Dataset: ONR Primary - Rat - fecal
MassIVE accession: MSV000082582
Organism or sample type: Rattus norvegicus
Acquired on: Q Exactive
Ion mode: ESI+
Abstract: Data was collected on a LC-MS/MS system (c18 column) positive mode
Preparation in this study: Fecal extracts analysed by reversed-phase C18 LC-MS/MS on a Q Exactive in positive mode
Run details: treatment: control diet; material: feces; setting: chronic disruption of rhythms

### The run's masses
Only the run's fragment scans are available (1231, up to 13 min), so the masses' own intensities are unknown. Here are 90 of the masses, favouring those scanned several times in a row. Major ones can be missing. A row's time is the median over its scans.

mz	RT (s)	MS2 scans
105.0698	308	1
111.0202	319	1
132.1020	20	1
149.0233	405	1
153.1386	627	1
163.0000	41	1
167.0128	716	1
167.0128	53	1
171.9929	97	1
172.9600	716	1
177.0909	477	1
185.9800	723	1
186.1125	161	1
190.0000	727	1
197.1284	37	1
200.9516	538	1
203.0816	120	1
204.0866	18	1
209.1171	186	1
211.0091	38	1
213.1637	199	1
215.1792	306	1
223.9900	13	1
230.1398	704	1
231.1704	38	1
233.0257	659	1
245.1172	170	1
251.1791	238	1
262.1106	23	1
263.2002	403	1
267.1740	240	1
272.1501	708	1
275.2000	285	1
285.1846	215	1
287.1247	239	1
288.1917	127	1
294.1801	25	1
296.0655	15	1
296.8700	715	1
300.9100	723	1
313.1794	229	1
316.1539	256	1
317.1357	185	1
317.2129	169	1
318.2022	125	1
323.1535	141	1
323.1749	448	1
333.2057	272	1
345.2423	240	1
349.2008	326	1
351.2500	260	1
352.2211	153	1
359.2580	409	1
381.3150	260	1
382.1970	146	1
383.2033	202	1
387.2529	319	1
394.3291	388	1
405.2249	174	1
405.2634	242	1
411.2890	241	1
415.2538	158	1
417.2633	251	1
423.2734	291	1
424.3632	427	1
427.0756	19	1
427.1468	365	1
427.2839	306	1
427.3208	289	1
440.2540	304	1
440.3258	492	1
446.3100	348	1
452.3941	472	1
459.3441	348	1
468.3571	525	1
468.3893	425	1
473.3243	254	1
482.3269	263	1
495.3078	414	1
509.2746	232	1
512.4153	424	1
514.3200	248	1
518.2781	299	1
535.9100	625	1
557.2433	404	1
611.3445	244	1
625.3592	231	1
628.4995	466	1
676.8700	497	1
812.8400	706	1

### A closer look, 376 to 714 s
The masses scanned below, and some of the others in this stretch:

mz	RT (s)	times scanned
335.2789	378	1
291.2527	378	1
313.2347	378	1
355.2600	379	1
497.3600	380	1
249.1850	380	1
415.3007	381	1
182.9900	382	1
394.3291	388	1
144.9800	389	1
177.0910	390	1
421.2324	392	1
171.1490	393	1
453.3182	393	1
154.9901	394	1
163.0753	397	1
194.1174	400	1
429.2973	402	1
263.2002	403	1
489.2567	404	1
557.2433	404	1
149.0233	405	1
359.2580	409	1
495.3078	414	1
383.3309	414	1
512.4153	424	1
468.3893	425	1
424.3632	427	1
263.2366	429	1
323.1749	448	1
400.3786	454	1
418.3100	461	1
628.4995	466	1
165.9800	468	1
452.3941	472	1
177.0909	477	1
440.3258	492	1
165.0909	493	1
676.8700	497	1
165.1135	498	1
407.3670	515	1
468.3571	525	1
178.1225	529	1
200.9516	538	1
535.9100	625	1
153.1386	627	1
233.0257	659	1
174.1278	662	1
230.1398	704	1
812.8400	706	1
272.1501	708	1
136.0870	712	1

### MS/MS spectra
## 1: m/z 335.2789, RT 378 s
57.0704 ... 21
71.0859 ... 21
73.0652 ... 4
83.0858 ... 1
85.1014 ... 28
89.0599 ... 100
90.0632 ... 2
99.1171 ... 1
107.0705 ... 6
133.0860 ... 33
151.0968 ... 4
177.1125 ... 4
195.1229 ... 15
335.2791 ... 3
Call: [M+H]+ of C18H38O5; a weak lead is 2-[2-[2-(2-decoxyethoxy)ethoxy]ethoxy]ethanol, CCCCCCCCCCOCCOCCOCCOCCO or something close to it. Class: Organooxygen compounds.
Peak assignments: 57.0704 C4H9+; 71.0859 C5H11+; 73.0652 C4H9O+; 85.1014 C6H13+; 107.0705 C4H11O3+; 195.1229 C8H19O5+; 335.2791 C18H39O5+ precursor

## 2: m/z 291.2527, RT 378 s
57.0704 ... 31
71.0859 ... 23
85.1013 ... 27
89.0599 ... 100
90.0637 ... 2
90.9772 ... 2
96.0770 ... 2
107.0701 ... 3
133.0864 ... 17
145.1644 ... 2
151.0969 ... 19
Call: [M+H]+ of C16H34O4; a weak lead is 2-[2-(2-decoxyethoxy)ethoxy]ethanol, CCCCCCCCCCOCCOCCOCCO or something close to it. Class: Organooxygen compounds.
Peak assignments: 57.0704 C4H9+; 71.0859 C5H11+; 85.1013 C6H13+; 151.0969 C6H15O4+

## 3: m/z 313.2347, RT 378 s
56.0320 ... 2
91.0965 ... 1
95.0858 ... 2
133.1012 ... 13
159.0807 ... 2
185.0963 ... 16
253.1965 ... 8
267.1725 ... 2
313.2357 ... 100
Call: Comes out with scan 2, and together they fit one molecule, C16H34O4, as [M+H]+ there and [M+Na]+ here. That would make the ion C16H34NaO4+.

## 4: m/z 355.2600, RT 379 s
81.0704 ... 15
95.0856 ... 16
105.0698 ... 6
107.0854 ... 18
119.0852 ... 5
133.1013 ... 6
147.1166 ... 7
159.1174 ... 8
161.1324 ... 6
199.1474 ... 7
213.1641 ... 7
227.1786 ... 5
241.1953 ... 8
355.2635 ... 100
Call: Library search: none. Tentative formulas, best first: C19H35N2O4+, score 0.23. Fragments with one fitting formula: 161.1324 C12H17+, 159.1174 C12H15+, 147.1166 C11H15+, 133.1013 C10H13+, 119.0852 C9H11+, 107.0854 C8H11+, 105.0698 C8H9+, 95.0856 C7H11+, 81.0704 C6H9+.

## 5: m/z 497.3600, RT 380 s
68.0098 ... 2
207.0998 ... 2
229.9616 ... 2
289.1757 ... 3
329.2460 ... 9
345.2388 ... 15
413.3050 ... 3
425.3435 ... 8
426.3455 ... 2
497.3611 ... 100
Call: Likely formula C30H50O4 ([M+Na]+, ion C30H50NaO4+).

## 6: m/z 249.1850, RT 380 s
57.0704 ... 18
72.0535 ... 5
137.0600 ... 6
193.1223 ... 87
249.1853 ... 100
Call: Likely 3',5'-Bis(tert-butyl)-4'-hydroxyacetophenone, CC(=O)c1cc(C(C)(C)C)c(O)c(C(C)(C)C)c1 (C16H24O2, [M+H]+).
Possible structures for C16H24O2 [M+H]+ (probability): 3',5'-Bis(tert-butyl)-4'-hydroxyacetophenone, CC(=O)c1cc(C(C)(C)C)c(O)c(C(C)(C)C)c1: 0.76; 1-(3,5-ditert-butyl-2-hydroxyphenyl)ethanone, CC(=O)c1cc(C(C)(C)C)cc(C(C)(C)C)c1O: 0.03; 7-tert-butyl-2,2,8-trimethyl-3,4-dihydrochromen-6-ol, Cc1c2c(cc(O)c1C(C)(C)C)CCC(C)(C)O2: 0.03; something else: 0.18
Peak assignments: 57.0704 C4H9+; 137.0600 C8H9O2+; 193.1223 C12H17O2+ loss of C4H8; 249.1853 C16H25O2+ precursor

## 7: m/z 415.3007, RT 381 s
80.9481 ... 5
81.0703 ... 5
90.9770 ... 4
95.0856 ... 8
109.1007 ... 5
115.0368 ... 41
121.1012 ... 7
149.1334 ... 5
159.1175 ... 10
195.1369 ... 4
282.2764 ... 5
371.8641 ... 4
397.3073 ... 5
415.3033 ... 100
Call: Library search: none. Formula: undetermined. Fragments with one fitting formula: 159.1175 C12H15+, 121.1012 C9H13+, 109.1007 C8H13+, 95.0856 C7H11+, 81.0703 C6H9+.

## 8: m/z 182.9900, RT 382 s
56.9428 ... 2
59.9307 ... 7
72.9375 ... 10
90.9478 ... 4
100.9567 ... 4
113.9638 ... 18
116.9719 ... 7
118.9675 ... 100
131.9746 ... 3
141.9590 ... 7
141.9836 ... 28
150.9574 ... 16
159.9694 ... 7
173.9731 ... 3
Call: Likely inorganic or metal-containing ion.

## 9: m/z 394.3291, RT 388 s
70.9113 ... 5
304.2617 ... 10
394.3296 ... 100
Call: [M+Na]+ of C22H45NO3; a weak lead is N,N-bis(2-hydroxyethyl)octadec-9-en-1-amine oxide, CCCCCCCCC=CCCCCCCCC[N+]([O-])(CCO)CCO or something close to it. Another ion of the same compound would help confirm this.
Peak assignments: 304.2617 C18H35NNaO+ loss of C4H10O2; 394.3296 C22H45NNaO3+ precursor

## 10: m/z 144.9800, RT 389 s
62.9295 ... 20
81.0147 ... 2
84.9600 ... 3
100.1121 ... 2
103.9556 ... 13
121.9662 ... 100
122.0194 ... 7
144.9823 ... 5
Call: Likely inorganic or metal-containing ion.

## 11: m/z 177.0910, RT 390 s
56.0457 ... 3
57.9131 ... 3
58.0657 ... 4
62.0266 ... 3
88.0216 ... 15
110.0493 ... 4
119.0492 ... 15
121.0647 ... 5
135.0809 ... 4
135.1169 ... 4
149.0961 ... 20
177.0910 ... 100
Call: Composition C11H13O2+; not identified further. A better scan would help confirm this.
Possible structures for C11H12O2 [M+H]+ (probability): 3-(4-methoxyphenyl)-2-methylprop-2-enal, COc1ccc(C=C(C)C=O)cc1: 0.10; something else: 0.90
Peak assignments: 119.0492 C8H7O+ loss of C3H6O; 121.0647 C8H9O+ loss of C3H4O; 135.0809 C9H11O+ loss of C2H2O; 149.0961 C10H13O+ loss of CO; 177.0910 C11H13O2+ precursor

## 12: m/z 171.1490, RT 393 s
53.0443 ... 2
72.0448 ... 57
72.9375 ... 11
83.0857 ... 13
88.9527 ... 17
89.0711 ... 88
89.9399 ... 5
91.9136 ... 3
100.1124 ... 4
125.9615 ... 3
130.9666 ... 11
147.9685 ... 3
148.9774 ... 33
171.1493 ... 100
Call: Tentatively 3-Cyclohexyl-1,1-dimethylurea, CN(C)C(=O)NC1CCCCC1 (C9H18N2O, [M+H]+).
Possible structures for C9H18N2O [M+H]+ (probability): 3-Cyclohexyl-1,1-dimethylurea, CN(C)C(=O)NC1CCCCC1: 0.57; something else: 0.43
Peak assignments: 72.0448 C3H6NO+ loss of C6H13N; 83.0857 C6H11+ loss of C3H8N2O; 89.0711 C3H9N2O+ loss of C6H10; 100.1124 C6H14N+ loss of C3H5NO; 171.1493 C9H19N2O+ precursor

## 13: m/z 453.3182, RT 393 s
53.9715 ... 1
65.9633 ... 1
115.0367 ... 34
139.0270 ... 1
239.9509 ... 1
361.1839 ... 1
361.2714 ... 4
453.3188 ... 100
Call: Likely formula C24H46O6 ([M+Na]+, ion C24H46NaO6+).
Possible structures for C24H46O6 [M+Na]+ (probability): Sorbitan stearate, CCCCCCCCCCCCCCCCCC(=O)OCC(O)C1OCC(O)C1O: 0.47; something else: 0.53
Peak assignments: 115.0367 C3H8NaO3+; 361.2714 C21H38NaO3+ loss of C3H8O3; 453.3188 C24H46NaO6+ precursor

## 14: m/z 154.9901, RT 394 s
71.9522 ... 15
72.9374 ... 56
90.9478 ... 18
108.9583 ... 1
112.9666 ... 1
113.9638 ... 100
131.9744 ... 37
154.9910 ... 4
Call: Likely inorganic or metal-containing ion.

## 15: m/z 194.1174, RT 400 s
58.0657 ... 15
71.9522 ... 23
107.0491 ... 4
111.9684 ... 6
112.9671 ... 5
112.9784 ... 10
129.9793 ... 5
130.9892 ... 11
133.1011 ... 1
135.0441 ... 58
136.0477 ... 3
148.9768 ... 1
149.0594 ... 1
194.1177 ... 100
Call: Likely formula C11H16NO2 ([M]+, ion C11H16NO2+).
Possible structures for C11H16NO2 [M]+ (probability): (4-carboxyphenyl)methyl-trimethylazanium, C[N+](C)(C)Cc1ccc(C(=O)O)cc1: 0.48; (3-carboxyphenyl)methyl-trimethylazanium, C[N+](C)(C)Cc1cccc(C(=O)O)c1: 0.03; something else: 0.49
Peak assignments: 58.0657 C3H8N+; 107.0491 C7H7O+ loss of C4H9NO; 135.0441 C8H7O2+ loss of C3H9N; 194.1177 C11H16NO2+ precursor

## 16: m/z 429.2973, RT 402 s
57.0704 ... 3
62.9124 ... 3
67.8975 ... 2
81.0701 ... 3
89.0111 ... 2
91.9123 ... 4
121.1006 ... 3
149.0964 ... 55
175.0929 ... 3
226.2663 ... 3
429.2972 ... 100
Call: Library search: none. Tentative formulas, best first: C25H42NaO4+, score 0.26. Fragments with one fitting formula: 149.0964 C10H13O+, 57.0704 C4H9+.

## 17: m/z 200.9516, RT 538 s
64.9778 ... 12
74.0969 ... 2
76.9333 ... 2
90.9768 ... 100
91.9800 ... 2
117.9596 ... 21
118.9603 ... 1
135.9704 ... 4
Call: Likely inorganic or metal-containing ion.

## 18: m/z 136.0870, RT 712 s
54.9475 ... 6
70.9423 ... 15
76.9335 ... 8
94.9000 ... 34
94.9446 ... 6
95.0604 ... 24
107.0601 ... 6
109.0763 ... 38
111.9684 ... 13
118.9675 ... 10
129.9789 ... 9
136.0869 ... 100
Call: Composition C7H10N3+; not identified further.

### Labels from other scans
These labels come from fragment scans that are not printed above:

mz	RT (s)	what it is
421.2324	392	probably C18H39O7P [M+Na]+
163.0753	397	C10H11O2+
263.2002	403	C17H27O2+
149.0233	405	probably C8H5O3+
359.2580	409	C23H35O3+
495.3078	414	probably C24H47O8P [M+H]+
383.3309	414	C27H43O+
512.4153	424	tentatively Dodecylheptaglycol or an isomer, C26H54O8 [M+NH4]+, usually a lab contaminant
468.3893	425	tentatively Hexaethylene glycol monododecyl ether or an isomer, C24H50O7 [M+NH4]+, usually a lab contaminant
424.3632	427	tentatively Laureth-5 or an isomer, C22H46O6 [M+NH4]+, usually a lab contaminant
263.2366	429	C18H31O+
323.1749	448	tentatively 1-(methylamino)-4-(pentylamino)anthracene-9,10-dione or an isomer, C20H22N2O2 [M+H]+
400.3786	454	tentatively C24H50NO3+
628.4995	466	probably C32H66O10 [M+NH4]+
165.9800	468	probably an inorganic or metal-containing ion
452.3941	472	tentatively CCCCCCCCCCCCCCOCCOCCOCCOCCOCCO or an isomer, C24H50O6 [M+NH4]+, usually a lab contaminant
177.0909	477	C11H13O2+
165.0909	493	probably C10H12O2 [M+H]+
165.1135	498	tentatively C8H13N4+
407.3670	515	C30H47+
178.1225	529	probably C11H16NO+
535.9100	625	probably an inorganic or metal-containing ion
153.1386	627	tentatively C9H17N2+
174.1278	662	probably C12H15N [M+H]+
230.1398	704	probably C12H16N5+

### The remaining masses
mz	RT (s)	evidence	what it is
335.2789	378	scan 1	tentatively 2-[2-[2-(2-decoxyethoxy)ethoxy]ethoxy]ethanol or an isomer, C18H38O5 [M+H]+, usually a lab contaminant
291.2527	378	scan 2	tentatively 2-[2-(2-decoxyethoxy)ethoxy]ethanol or an isomer, C16H34O4 [M+H]+, usually a lab contaminant
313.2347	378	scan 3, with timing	probably [M+Na]+ of the molecule that gives 291.2527 (tentatively 2-[2-(2-decoxyethoxy)ethoxy]ethanol or an isomer), usually a lab contaminant
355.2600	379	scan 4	not assigned
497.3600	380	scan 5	probably C30H50O4 [M+Na]+
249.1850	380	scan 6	likely 3',5'-Bis(tert-butyl)-4'-hydroxyacetophenone, C16H24O2 [M+H]+, usually a lab contaminant
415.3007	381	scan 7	not assigned
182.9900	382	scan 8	probably an inorganic or metal-containing ion
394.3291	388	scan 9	tentatively N,N-bis(2-hydroxyethyl)octadec-9-en-1-amine oxide or an isomer, C22H45NO3 [M+Na]+, usually a lab contaminant
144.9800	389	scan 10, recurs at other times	probably an inorganic or metal-containing ion (perhaps background, or a peak's tail)
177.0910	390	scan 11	probably C11H13O2+
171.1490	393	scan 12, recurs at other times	tentatively 3-Cyclohexyl-1,1-dimethylurea, C9H18N2O [M+H]+ (perhaps background, or a peak's tail)
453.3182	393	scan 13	probably C24H46O6 [M+Na]+
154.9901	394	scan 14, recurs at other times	probably an inorganic or metal-containing ion (perhaps background, or a peak's tail)
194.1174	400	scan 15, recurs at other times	probably C11H16NO2 [M]+ (perhaps background, or a peak's tail)
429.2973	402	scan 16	not assigned
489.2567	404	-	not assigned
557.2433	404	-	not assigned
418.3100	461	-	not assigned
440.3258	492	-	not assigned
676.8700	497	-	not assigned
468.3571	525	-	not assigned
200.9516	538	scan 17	probably an inorganic or metal-containing ion
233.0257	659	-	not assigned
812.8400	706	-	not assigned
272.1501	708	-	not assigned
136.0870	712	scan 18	probably C7H10N3+

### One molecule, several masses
- At 378 s, 2 masses probably come from one molecule, tentatively 2-[2-(2-decoxyethoxy)ethoxy]ethanol or an isomer (C16H34O4), usually a lab contaminant: 291.2527 [M+H]+ and 313.2347 [M+Na]+.